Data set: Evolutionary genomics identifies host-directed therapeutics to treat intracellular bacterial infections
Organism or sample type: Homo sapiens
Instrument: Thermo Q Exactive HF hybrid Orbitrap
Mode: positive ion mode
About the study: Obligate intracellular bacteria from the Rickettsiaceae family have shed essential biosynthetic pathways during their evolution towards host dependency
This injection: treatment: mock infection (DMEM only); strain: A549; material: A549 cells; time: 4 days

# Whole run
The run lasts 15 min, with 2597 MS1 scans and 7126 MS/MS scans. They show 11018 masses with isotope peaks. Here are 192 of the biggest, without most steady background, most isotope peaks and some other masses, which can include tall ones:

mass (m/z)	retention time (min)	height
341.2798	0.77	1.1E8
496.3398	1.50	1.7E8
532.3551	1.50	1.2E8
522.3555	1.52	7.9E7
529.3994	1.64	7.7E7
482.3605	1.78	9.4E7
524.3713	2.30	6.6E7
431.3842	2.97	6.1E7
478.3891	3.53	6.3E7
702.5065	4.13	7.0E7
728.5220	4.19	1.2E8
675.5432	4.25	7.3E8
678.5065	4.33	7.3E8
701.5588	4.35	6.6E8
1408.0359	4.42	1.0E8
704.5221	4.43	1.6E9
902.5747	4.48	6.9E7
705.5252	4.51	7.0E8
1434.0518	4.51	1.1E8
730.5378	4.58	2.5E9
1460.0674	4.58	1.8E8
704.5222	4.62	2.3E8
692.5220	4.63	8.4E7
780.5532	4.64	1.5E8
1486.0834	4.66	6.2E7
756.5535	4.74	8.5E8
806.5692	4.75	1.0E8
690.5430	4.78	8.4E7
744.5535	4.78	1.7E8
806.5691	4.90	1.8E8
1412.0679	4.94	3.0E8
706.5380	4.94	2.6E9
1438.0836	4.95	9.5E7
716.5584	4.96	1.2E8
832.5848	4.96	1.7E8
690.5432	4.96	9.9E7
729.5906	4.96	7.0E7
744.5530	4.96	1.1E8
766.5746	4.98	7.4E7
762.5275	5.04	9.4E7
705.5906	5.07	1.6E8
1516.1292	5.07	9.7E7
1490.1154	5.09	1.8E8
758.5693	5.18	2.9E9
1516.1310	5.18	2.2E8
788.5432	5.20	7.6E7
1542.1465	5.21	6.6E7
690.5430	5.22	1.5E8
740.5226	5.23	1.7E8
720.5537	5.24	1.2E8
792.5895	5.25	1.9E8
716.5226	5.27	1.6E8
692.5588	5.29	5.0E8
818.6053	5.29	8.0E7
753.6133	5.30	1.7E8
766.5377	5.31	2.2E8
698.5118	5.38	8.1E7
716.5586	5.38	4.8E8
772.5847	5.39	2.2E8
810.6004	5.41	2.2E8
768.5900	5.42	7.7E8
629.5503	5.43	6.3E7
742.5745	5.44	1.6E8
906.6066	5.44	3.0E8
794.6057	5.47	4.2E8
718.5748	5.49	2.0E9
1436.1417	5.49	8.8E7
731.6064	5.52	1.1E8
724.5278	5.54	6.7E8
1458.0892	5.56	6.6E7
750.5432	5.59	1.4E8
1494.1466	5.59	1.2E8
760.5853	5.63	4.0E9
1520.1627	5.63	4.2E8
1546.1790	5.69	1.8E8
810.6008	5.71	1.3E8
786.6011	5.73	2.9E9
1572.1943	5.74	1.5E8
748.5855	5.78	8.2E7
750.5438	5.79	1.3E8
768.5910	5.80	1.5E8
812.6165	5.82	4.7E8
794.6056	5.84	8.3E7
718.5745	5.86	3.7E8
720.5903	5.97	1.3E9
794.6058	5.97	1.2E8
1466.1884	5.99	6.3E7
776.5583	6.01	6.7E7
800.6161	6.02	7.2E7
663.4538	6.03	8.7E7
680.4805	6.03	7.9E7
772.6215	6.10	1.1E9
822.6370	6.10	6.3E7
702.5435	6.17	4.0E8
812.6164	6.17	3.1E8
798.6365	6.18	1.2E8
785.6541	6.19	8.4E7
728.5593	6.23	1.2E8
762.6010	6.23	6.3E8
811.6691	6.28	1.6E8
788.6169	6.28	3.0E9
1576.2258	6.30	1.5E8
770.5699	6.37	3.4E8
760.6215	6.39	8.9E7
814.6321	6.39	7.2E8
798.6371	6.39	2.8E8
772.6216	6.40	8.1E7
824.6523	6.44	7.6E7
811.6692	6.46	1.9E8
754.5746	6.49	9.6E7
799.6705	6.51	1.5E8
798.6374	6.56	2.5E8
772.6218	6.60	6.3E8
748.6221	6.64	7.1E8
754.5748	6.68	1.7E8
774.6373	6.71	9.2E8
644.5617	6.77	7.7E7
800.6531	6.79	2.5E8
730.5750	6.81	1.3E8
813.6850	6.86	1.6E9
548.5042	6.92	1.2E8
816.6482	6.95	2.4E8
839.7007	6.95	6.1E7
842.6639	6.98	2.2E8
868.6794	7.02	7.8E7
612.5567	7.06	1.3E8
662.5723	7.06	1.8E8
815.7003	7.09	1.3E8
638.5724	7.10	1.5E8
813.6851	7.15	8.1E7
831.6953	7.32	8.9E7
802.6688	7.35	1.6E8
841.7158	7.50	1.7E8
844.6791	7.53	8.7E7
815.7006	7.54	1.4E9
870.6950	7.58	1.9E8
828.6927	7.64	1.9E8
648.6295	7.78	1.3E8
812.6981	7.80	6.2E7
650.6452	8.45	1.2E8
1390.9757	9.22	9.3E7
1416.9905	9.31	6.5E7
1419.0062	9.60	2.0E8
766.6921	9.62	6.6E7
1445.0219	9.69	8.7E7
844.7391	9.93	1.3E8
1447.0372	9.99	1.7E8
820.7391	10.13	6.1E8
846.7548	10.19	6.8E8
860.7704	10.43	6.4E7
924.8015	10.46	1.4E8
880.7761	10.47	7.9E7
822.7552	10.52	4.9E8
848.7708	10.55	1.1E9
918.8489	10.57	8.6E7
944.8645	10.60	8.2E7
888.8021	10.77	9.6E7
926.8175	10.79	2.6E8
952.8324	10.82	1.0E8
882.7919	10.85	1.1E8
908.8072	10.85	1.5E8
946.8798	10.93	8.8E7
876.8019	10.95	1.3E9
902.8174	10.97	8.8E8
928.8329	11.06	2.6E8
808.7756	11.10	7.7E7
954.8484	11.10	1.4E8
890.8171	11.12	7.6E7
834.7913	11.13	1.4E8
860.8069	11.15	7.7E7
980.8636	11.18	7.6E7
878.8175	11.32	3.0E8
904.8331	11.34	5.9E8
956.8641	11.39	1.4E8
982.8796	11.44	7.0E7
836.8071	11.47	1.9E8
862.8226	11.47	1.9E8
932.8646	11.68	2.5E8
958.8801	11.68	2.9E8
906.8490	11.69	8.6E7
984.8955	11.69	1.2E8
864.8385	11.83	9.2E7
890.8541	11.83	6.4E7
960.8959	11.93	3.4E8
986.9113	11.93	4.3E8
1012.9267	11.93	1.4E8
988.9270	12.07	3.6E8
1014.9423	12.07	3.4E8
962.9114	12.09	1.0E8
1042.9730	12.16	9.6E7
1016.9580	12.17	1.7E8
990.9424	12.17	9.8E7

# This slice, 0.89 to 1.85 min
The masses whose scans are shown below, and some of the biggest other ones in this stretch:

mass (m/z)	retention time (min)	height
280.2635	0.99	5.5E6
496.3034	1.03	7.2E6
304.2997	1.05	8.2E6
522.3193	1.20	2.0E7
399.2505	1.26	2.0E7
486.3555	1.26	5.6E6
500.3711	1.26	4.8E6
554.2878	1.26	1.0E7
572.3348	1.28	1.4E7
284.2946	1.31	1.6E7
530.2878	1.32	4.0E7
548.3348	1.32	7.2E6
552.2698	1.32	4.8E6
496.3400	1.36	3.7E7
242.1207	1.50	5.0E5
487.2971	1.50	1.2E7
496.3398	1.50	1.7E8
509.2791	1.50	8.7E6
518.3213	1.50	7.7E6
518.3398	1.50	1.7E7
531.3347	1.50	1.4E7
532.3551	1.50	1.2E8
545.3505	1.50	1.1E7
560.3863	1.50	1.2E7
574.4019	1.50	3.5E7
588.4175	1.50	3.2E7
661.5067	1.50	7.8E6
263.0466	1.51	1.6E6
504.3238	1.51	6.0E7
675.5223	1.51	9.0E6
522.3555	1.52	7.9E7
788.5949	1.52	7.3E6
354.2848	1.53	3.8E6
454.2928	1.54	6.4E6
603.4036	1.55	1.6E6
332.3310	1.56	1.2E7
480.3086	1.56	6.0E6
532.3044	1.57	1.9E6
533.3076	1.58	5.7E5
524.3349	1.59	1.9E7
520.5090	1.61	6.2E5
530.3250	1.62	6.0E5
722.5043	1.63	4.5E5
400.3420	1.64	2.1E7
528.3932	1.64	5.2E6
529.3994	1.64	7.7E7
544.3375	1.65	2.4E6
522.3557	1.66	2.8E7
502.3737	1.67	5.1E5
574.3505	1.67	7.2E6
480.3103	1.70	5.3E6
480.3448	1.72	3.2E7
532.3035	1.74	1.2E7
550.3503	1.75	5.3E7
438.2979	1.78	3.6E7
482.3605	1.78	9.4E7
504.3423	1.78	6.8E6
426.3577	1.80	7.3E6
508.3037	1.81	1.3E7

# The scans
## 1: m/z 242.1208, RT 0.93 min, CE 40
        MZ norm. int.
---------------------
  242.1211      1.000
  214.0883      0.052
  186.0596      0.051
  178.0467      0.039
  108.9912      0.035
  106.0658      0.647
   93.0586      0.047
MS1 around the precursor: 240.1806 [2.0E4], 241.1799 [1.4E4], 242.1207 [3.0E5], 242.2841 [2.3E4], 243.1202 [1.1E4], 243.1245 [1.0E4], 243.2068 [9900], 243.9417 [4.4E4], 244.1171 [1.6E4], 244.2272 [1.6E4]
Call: Ion C12H20NO2S+, likely [M+H]+ of C12H19NO2S; structure open. A better scan would help confirm this. Confidence 0.76.
Peak formulas, by exact mass: 106.0658: C7H8N+; 186.0596: C8H12NO2S+ (C4H8 lost); 242.1211: precursor

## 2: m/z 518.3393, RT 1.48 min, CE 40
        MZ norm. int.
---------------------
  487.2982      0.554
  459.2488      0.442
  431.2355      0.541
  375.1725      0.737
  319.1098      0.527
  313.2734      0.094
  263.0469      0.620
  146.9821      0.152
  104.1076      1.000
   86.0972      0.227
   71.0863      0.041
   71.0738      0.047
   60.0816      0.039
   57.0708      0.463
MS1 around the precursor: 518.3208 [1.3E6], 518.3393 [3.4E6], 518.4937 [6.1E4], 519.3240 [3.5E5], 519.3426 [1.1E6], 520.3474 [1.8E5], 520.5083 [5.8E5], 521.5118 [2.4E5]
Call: Low-mass fragments fit 104.1076 C5H14NO+, 86.0972 C5H12N+, 57.0708 C4H9+. Formula: undetermined. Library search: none.

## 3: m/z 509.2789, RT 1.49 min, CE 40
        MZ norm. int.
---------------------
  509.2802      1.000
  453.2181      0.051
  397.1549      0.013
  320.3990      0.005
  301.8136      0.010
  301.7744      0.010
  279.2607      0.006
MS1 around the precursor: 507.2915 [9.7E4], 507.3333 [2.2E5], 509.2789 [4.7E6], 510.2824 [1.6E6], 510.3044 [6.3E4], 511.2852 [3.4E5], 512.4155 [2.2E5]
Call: [M+Na]+ of C29H43O4P; best candidate, uncertain: CC(C)(C)c1cc2c(c(C(C)(C)C)c1)OP(=O)(O)Oc1c(cc(C(C)(C)C)cc1C(C)(C)C)C2. Another ion of the same compound would help confirm this. Confidence 0.57.
Peak formulas, by exact mass: 453.2181: C25H35NaO4P+ (C4H8 lost); 509.2802: precursor

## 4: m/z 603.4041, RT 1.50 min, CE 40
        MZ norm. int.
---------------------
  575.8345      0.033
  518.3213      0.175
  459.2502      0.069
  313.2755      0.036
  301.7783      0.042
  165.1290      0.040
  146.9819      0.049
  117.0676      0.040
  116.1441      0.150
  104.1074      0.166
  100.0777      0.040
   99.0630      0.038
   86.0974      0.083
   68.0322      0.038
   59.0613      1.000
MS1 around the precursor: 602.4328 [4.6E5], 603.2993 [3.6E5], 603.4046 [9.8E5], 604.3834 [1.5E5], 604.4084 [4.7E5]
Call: Low-mass fragments fit 116.1441 C7H18N+, 104.1074 C5H14NO+, 86.0974 C5H12N+, 59.0613 C2H7N2+. Formula: undetermined. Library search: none.

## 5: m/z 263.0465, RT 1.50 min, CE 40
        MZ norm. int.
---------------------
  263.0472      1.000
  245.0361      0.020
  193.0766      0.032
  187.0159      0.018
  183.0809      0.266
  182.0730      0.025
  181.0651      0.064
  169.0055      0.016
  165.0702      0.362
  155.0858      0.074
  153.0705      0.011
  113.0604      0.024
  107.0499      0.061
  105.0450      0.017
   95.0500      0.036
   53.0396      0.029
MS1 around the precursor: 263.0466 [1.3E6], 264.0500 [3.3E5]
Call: Ion C13H12O4P+, likely [M+H]+ of C13H11O4P; structure open. Confidence 0.79.
Ranked candidates for C13H11O4P [M+H]+: 9H-fluoren-1-yl dihydrogen phosphate, O=P(O)(O)Oc1cccc2c1Cc1ccccc1-2: 17%; 11-hydroxy-5H-benzo[d][1,3,2]benzodioxaphosphocine 11-oxide, O=P1(O)Oc2ccccc2Cc2ccccc2O1: 8%; O=P1(O)Oc2ccccc2C(c2ccccc2)O1 (in silico): 4%; something else: 71%
Peak formulas, by exact mass: 53.0396: C4H5+; 95.0500: C6H7O+; 107.0499: C7H7O+; 155.0858: C12H11+; 165.0702: C13H9+ (H3PO4 lost); 169.0055: C7H6O3P+ (C6H6O lost); 181.0651: C13H9O+ (H3O3P lost); 183.0809: C13H11O+ (HPO3 lost); 187.0159: C7H8O4P+ (C6H4 lost); 263.0472: precursor

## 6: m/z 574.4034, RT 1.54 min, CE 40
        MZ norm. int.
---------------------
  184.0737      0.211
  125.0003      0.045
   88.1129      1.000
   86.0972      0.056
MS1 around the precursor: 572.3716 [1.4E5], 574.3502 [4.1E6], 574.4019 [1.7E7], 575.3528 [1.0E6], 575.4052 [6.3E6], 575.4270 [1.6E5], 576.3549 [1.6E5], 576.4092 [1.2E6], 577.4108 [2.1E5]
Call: Low-mass fragments fit 88.1129 C5H14N+, 86.0972 C5H12N+. Formula: undetermined. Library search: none.

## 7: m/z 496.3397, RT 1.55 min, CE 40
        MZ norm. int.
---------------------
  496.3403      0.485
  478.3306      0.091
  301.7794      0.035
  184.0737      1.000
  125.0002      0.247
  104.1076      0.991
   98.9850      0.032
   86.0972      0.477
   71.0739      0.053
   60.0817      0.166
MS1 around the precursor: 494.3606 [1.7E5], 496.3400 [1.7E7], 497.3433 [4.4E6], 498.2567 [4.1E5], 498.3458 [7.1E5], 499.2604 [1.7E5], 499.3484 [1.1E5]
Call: Fragments are those of a lysophosphatidylcholine. Mass fits LPC 16:0, C24H50NO7P, as [M+H]+. The spectrum gives chain length, not branching or attachment site.
Peak formulas, by exact mass: 60.0817: C3H10N+; 86.0972: C5H12N+; 104.1076: C5H14NO+; 125.0002: C2H6O4P+; 184.0737: C5H15NO4P+; 478.3306: C24H49NO6P+ (H2O lost); 496.3403: precursor

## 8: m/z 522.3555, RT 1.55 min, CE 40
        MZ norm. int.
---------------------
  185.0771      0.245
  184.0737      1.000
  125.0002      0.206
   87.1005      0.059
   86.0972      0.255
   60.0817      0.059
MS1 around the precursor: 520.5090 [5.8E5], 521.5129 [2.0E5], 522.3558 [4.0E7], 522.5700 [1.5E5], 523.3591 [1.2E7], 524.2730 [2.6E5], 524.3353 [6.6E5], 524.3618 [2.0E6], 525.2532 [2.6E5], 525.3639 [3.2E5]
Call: lysophosphatidylcholine; LPC 18:1; C26H52NO7P; [M+H]+. Double-bond position and branching are not determined.
Peak formulas, by exact mass: 60.0817: C3H10N+; 86.0972: C5H12N+; 125.0002: C2H6O4P+; 184.0737: C5H15NO4P+

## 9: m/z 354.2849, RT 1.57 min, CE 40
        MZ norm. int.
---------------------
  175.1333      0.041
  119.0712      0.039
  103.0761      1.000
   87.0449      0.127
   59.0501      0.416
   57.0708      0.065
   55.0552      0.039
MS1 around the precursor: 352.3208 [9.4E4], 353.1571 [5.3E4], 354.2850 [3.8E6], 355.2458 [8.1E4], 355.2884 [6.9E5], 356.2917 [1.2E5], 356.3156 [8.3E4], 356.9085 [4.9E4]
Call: Ion C17H40NO6+, likely [M+NH4]+ of C17H36O6; structure open. Confidence 0.95. Class: Organooxygen compounds.
Ranked candidates for C17H36O6 [M+NH4]+: CCCCOCCOCCOCOCCOCCOCCCC: 38%; something else: 62%
Peak formulas, by exact mass: 57.0708: C4H9+; 59.0501: C3H7O+; 87.0449: C4H7O2+; 103.0761: C5H11O2+; 175.1333: C9H19O3+

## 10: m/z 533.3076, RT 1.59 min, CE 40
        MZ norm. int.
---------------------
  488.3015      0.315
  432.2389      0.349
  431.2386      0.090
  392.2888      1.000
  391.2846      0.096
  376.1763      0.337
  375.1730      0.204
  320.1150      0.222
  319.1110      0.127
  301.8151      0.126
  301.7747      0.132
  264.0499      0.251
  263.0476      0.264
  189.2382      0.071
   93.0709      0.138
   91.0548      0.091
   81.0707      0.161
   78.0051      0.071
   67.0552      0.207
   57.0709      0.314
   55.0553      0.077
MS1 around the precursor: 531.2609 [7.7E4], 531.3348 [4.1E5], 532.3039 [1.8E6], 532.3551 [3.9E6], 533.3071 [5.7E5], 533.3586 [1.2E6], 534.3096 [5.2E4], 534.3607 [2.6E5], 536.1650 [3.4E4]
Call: Tentative composition C26H47NO8P+. What was isolated is the M+1 isotope of that ion. The spectrum may be mixed.

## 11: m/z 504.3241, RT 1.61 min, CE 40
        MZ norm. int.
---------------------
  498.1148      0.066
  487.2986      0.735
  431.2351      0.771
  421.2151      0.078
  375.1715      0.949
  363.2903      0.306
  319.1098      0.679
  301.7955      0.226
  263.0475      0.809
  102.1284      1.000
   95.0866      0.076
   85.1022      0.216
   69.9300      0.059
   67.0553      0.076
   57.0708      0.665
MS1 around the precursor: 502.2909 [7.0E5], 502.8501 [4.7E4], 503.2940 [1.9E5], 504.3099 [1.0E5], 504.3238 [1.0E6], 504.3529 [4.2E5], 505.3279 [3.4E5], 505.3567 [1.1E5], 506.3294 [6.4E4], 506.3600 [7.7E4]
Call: Comes out with scan 3, and the two masses fit one molecule, C29H43O4P, as [M+Na]+ there and [M+NH4]+ here. That would make the ion C29H47NO4P+.
Peak formulas, by exact mass: 57.0708: C4H9+; 67.0553: C5H7+; 85.1022: C6H13+; 95.0866: C7H11+; 263.0475: C13H12O4P+; 487.2986: C29H44O4P+ (NH3 lost)

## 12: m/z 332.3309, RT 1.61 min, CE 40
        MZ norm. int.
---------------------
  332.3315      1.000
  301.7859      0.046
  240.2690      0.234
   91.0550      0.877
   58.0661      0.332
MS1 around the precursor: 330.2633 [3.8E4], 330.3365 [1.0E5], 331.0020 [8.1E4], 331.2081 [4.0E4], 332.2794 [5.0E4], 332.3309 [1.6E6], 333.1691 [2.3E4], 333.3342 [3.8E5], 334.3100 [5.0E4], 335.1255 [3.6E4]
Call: Benzyl-dimethyl-tetradecylammonium, CCCCCCCCCCCCCC[N+](C)(C)Cc1ccccc1 or a close isomer (C23H42N, [M]+). Confidence 0.96. Class: Benzene and substituted derivatives.
Peak formulas, by exact mass: 58.0661: C3H8N+; 91.0550: C7H7+; 332.3315: precursor

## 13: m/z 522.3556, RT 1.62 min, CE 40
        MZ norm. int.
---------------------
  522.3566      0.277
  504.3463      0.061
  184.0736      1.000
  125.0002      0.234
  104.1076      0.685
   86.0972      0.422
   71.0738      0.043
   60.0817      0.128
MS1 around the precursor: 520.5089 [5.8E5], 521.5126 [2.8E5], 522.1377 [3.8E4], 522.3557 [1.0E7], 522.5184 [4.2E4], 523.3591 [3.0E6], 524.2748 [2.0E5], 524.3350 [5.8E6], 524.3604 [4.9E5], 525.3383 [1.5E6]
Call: Lipid: LPC 18:1 (C26H52NO7P, [M+H]+).
Peak formulas, by exact mass: 60.0817: C3H10N+; 86.0972: C5H12N+; 104.1076: C5H14NO+; 125.0002: C2H6O4P+; 184.0736: C5H15NO4P+; 504.3463: C26H51NO6P+ (H2O lost); 522.3566: precursor

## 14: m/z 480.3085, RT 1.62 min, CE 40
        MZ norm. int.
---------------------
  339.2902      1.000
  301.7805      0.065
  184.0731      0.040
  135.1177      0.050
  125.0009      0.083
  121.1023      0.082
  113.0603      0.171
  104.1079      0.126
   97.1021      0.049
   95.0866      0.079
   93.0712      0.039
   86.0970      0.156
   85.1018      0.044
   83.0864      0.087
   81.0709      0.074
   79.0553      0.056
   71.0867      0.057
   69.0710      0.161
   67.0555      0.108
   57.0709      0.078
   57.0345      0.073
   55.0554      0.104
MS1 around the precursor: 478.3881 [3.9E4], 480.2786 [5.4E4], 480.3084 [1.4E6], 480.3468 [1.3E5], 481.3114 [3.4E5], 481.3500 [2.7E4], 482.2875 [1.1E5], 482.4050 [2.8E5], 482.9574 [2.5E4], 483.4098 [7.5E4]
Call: Level 3: LPE 18:1 | C23H46NO7P | [M+H]+. The chain is known only by its carbons and double bonds.
Peak formulas, by exact mass: 55.0554: C4H7+; 57.0345: C3H5O+; 57.0709: C4H9+; 67.0555: C5H7+; 69.0710: C5H9+; 71.0867: C5H11+; 79.0553: C6H7+; 81.0709: C6H9+; 83.0864: C6H11+; 85.1018: C6H13+; 95.0866: C7H11+; 97.1021: C7H13+; 113.0603: C6H9O2+; 121.1023: C9H13+; 135.1177: C10H15+

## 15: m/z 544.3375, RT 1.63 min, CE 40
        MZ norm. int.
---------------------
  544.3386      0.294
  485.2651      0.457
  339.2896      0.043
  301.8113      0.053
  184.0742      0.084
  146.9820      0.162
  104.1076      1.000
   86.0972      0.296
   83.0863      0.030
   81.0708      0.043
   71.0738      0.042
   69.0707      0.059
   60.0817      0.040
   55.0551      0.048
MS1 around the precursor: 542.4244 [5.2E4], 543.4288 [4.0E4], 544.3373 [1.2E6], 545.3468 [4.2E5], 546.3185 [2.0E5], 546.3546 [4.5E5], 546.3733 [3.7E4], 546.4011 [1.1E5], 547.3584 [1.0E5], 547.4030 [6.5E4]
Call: Elutes with scan 13, and together they fit one molecule, C26H52NO7P, as [M+H]+ there and [M+Na]+ here. LPC 18:1, C26H52NO7P, [M+Na]+ (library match). Belongs to lysophosphatidylcholine.
Peak formulas, by exact mass: 81.0708: C6H9+; 83.0863: C6H11+; 86.0972: C5H12N+; 104.1076: C5H14NO+; 146.9820: C2H5NaO4P+; 339.2896: C19H40NaO3+; 544.3386: precursor

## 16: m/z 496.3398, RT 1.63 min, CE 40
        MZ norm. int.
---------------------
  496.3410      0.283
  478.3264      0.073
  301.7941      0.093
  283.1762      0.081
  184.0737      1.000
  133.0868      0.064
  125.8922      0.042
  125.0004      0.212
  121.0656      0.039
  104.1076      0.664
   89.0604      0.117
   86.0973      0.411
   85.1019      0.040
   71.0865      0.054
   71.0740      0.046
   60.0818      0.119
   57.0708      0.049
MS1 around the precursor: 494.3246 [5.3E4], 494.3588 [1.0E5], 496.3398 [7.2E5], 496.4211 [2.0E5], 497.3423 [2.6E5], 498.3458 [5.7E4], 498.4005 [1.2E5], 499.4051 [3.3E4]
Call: lysophosphatidylcholine; LPC 16:0; C24H50NO7P; [M+H]+.
Peak formulas, by exact mass: 57.0708: C4H9+; 60.0818: C3H10N+; 71.0865: C5H11+; 85.1019: C6H13+; 86.0973: C5H12N+; 104.1076: C5H14NO+; 125.0004: C2H6O4P+; 184.0737: C5H15NO4P+; 496.3410: precursor

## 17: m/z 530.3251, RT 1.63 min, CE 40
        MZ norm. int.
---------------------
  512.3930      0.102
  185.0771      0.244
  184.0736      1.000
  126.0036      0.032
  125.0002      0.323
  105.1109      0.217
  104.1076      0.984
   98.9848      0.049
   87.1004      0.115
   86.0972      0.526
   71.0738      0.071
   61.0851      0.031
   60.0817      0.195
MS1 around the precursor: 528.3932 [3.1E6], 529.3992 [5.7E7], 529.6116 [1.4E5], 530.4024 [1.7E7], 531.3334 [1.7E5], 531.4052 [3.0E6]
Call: Ion C27H49NO7P+, likely [M+H]+ of C27H48NO7P; structure open. Confidence 0.81. Class: Glycerophospholipids. The spectrum may be mixed.
Peak formulas, by exact mass: 60.0817: C3H10N+; 86.0972: C5H12N+; 98.9848: H4O4P+; 104.1076: C5H14NO+; 125.0002: C2H6O4P+; 184.0736: C5H15NO4P+

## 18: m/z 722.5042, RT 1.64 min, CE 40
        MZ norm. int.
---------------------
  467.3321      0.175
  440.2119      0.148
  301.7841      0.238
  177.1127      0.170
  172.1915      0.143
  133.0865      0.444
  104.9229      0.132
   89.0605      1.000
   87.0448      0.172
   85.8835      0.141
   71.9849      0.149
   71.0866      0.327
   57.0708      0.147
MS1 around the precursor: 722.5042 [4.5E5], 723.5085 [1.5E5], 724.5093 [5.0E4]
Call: Tentative composition C37H72NO12+. Confidence 0.69.
Ranked candidates for C37H68O12 [M+NH4]+: CCCCCCCCCc1ccc(OCCOCCOCCOCCOCCOCCOCCOCCOCCOCCOCCO)cc1: 48%; something else: 52%
Peak formulas, by exact mass: 57.0708: C4H9+; 71.0866: C5H11+; 87.0448: C4H7O2+; 89.0605: C4H9O2+; 133.0865: C6H13O3+; 177.1127: C8H17O4+

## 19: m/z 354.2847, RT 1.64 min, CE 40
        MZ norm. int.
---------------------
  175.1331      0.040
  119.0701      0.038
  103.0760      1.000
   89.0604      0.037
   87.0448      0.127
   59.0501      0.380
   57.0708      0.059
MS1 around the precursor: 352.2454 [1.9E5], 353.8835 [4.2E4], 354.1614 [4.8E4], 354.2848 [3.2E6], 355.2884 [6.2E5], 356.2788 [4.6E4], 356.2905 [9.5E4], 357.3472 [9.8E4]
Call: Ion C17H40NO6+, likely [M+NH4]+ of C17H36O6; structure open. Confidence 0.95. Class: Organooxygen compounds.
Ranked candidates for C17H36O6 [M+NH4]+: CCCCOCCOCCOCOCCOCCOCCCC: 38%; something else: 62%
Peak formulas, by exact mass: 57.0708: C4H9+; 59.0501: C3H7O+; 87.0448: C4H7O2+; 103.0760: C5H11O2+; 175.1331: C9H19O3+

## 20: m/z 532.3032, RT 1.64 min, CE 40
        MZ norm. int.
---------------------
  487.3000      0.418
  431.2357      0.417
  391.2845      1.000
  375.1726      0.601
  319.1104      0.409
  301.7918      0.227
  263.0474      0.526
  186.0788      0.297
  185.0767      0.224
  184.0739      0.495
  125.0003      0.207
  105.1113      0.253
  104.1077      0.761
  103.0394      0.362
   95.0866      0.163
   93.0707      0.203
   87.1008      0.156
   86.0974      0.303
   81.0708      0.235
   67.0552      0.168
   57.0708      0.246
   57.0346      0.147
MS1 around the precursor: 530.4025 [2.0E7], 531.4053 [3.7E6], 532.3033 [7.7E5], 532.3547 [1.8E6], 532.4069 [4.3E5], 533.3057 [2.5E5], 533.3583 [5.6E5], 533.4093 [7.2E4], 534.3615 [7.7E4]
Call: The ion is C26H47NO8P+. A better scan would help confirm this. The spectrum may be mixed.

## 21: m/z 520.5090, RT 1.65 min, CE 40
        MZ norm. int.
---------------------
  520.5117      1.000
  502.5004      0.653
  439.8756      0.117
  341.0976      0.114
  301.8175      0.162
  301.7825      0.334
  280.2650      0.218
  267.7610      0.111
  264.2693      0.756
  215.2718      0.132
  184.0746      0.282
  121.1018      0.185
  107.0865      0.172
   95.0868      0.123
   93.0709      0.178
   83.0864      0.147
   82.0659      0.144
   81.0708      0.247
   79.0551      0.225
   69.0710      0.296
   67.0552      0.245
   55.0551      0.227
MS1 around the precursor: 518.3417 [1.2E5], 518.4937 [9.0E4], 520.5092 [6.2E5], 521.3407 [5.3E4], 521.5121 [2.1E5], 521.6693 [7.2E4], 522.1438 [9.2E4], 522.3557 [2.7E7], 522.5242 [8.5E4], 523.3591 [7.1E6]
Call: ceramide; Cer 18:1;O2/16:0; C34H67NO3; [M+H-H2O]+.
Peak formulas, by exact mass: 55.0551: C4H7+; 67.0552: C5H7+; 69.0710: C5H9+; 79.0551: C6H7+; 81.0708: C6H9+; 82.0659: C5H8N+; 83.0864: C6H11+; 93.0709: C7H9+; 95.0868: C7H11+; 107.0865: C8H11+; 121.1018: C9H13+; 264.2693: C18H34N+; 280.2650: C18H34NO+; 502.5004: C34H64NO+ (H2O lost); 520.5117: precursor

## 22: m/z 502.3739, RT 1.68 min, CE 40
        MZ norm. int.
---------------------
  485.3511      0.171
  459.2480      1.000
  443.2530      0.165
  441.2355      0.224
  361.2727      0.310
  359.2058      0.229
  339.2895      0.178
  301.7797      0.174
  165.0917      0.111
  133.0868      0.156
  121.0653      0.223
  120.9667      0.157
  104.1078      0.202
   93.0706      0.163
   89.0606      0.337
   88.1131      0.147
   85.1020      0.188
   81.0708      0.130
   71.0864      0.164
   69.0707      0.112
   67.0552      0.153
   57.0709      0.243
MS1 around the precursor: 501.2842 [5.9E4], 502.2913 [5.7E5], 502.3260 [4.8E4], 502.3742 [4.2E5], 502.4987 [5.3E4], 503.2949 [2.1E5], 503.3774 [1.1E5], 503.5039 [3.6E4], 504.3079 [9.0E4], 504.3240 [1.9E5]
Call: Tentative composition C27H52NO7+. Confidence 0.55. The spectrum may be mixed.
Peak formulas, by exact mass: 57.0709: C4H9+; 67.0552: C5H7+; 69.0707: C5H9+; 71.0864: C5H11+; 81.0708: C6H9+; 85.1020: C6H13+; 88.1131: C5H14N+; 93.0706: C7H9+; 104.1078: C5H14NO+; 121.0653: C8H9O+; 165.0917: C10H13O2+; 485.3511: C27H49O7+ (NH3 lost)

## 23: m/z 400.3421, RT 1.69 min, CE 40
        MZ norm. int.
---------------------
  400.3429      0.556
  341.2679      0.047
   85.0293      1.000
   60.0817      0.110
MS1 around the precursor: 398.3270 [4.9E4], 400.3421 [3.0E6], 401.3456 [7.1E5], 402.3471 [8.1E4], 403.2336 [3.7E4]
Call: The ion is C23H46NO4+. Confidence 1.00. Class: Fatty Acyls.
Peak formulas, by exact mass: 60.0817: C3H10N+; 85.0293: C4H5O2+; 400.3429: precursor

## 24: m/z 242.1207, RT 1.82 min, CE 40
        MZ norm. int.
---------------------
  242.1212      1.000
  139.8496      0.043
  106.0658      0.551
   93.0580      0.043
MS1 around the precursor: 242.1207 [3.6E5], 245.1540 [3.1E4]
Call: Ion C12H20NO2S+, likely [M+H]+ of C12H19NO2S; structure open. Confidence 0.77. Class: Benzene and substituted derivatives.
Peak formulas, by exact mass: 106.0658: C7H8N+; 242.1212: precursor

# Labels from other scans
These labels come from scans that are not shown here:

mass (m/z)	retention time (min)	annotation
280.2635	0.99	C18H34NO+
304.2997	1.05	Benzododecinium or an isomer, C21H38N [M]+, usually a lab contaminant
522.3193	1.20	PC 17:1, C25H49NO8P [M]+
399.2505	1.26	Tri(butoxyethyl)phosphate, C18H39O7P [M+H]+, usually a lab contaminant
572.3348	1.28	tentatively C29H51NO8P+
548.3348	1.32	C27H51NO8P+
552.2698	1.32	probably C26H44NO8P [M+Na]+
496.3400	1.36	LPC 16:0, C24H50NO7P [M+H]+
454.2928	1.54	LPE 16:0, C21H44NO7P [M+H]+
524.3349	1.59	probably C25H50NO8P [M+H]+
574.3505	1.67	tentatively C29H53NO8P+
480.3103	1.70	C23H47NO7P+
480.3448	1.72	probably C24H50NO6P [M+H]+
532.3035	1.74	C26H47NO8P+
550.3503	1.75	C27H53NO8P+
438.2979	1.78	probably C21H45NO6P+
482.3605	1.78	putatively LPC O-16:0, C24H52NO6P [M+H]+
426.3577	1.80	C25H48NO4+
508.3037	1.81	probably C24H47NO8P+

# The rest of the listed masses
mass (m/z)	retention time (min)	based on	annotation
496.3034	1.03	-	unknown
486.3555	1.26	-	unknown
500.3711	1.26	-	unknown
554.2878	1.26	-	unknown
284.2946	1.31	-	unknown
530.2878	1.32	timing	probably [M+H]+ of the molecule that gives 552.2698 (C26H44NO8P)
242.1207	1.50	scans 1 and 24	probably C12H19NO2S [M+H]+
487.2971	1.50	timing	probably [M+H]+ of the molecule that gives 509.2791 (C29H43O4P), usually a lab contaminant
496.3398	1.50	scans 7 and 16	LPC 16:0, C24H50NO7P [M+H]+
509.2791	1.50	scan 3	tentatively CC(C)(C)c1cc2c(c(C(C)(C)C)c1)OP(=O)(O)Oc1c(cc(C(C)(C)C)cc1C(C)(C)C)C2, C29H43O4P [M+Na]+, usually a lab contaminant
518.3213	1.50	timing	probably [M+Na]+ of the molecule that gives 496.3398 (LPC 16:0)
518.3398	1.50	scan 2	unknown
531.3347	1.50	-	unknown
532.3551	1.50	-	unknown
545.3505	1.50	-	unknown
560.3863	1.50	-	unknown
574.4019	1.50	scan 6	unknown
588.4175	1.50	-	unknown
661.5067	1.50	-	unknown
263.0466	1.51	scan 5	probably C13H11O4P [M+H]+
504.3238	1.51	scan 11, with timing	probably [M+NH4]+ of the molecule that gives 509.2791 (C29H43O4P), usually a lab contaminant
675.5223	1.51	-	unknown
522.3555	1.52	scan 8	LPC 18:1, C26H52NO7P [M+H]+
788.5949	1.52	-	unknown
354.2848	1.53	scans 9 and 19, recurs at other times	probably C17H36O6 [M+NH4]+ (perhaps background, or a peak's tail)
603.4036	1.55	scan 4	unknown
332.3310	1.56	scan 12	Benzyl-dimethyl-tetradecylammonium or an isomer, C23H42N [M]+, usually a lab contaminant
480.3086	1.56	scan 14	LPE 18:1, C23H46NO7P [M+H]+
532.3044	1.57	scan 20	probably C26H47NO8P+ (the spectrum may be mixed)
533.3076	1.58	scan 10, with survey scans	probably an isotope peak of 532.3044
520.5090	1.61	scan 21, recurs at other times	Cer 18:1;O2/16:0, C34H67NO3 [M+H-H2O]+ (perhaps background, or a peak's tail)
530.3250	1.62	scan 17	probably C27H48NO7P [M+H]+ (the spectrum may be mixed)
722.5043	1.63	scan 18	tentatively C37H72NO12+
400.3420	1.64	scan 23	C23H46NO4+
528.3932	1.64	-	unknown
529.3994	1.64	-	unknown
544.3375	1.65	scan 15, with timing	probably [M+Na]+ of the molecule that gives 522.3557 (LPC 18:1)
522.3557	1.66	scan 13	LPC 18:1, C26H52NO7P [M+H]+
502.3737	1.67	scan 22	tentatively C27H52NO7+ (the spectrum may be mixed)
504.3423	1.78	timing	probably [M+Na]+ of the molecule that gives 482.3605 (putatively LPC O-16:0)

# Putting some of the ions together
- At 1.32 min, 2 masses probably come from one molecule, C26H44NO8P: 552.2698 [M+Na]+ and 530.2878 [M+H]+.
- At 1.50 min, 2 masses probably come from one molecule, LPC 16:0 (C24H50NO7P): 496.3398 [M+H]+ and 518.3213 [M+Na]+.
- At 1.50 min, 3 masses probably come from one molecule, tentatively CC(C)(C)c1cc2c(c(C(C)(C)C)c1)OP(=O)(O)Oc1c(cc(C(C)(C)C)cc1C(C)(C)C)C2 (C29H43O4P), usually a lab contaminant: 509.2791 [M+Na]+, 487.2971 [M+H]+ and 504.3238 [M+NH4]+.
- At 1.66 min, 2 masses probably come from one molecule, LPC 18:1 (C26H52NO7P): 522.3557 [M+H]+ and 544.3375 [M+Na]+.
- At 1.78 min, 2 masses probably come from one molecule, putatively LPC O-16:0 (C24H52NO6P): 482.3605 [M+H]+ and 504.3423 [M+Na]+.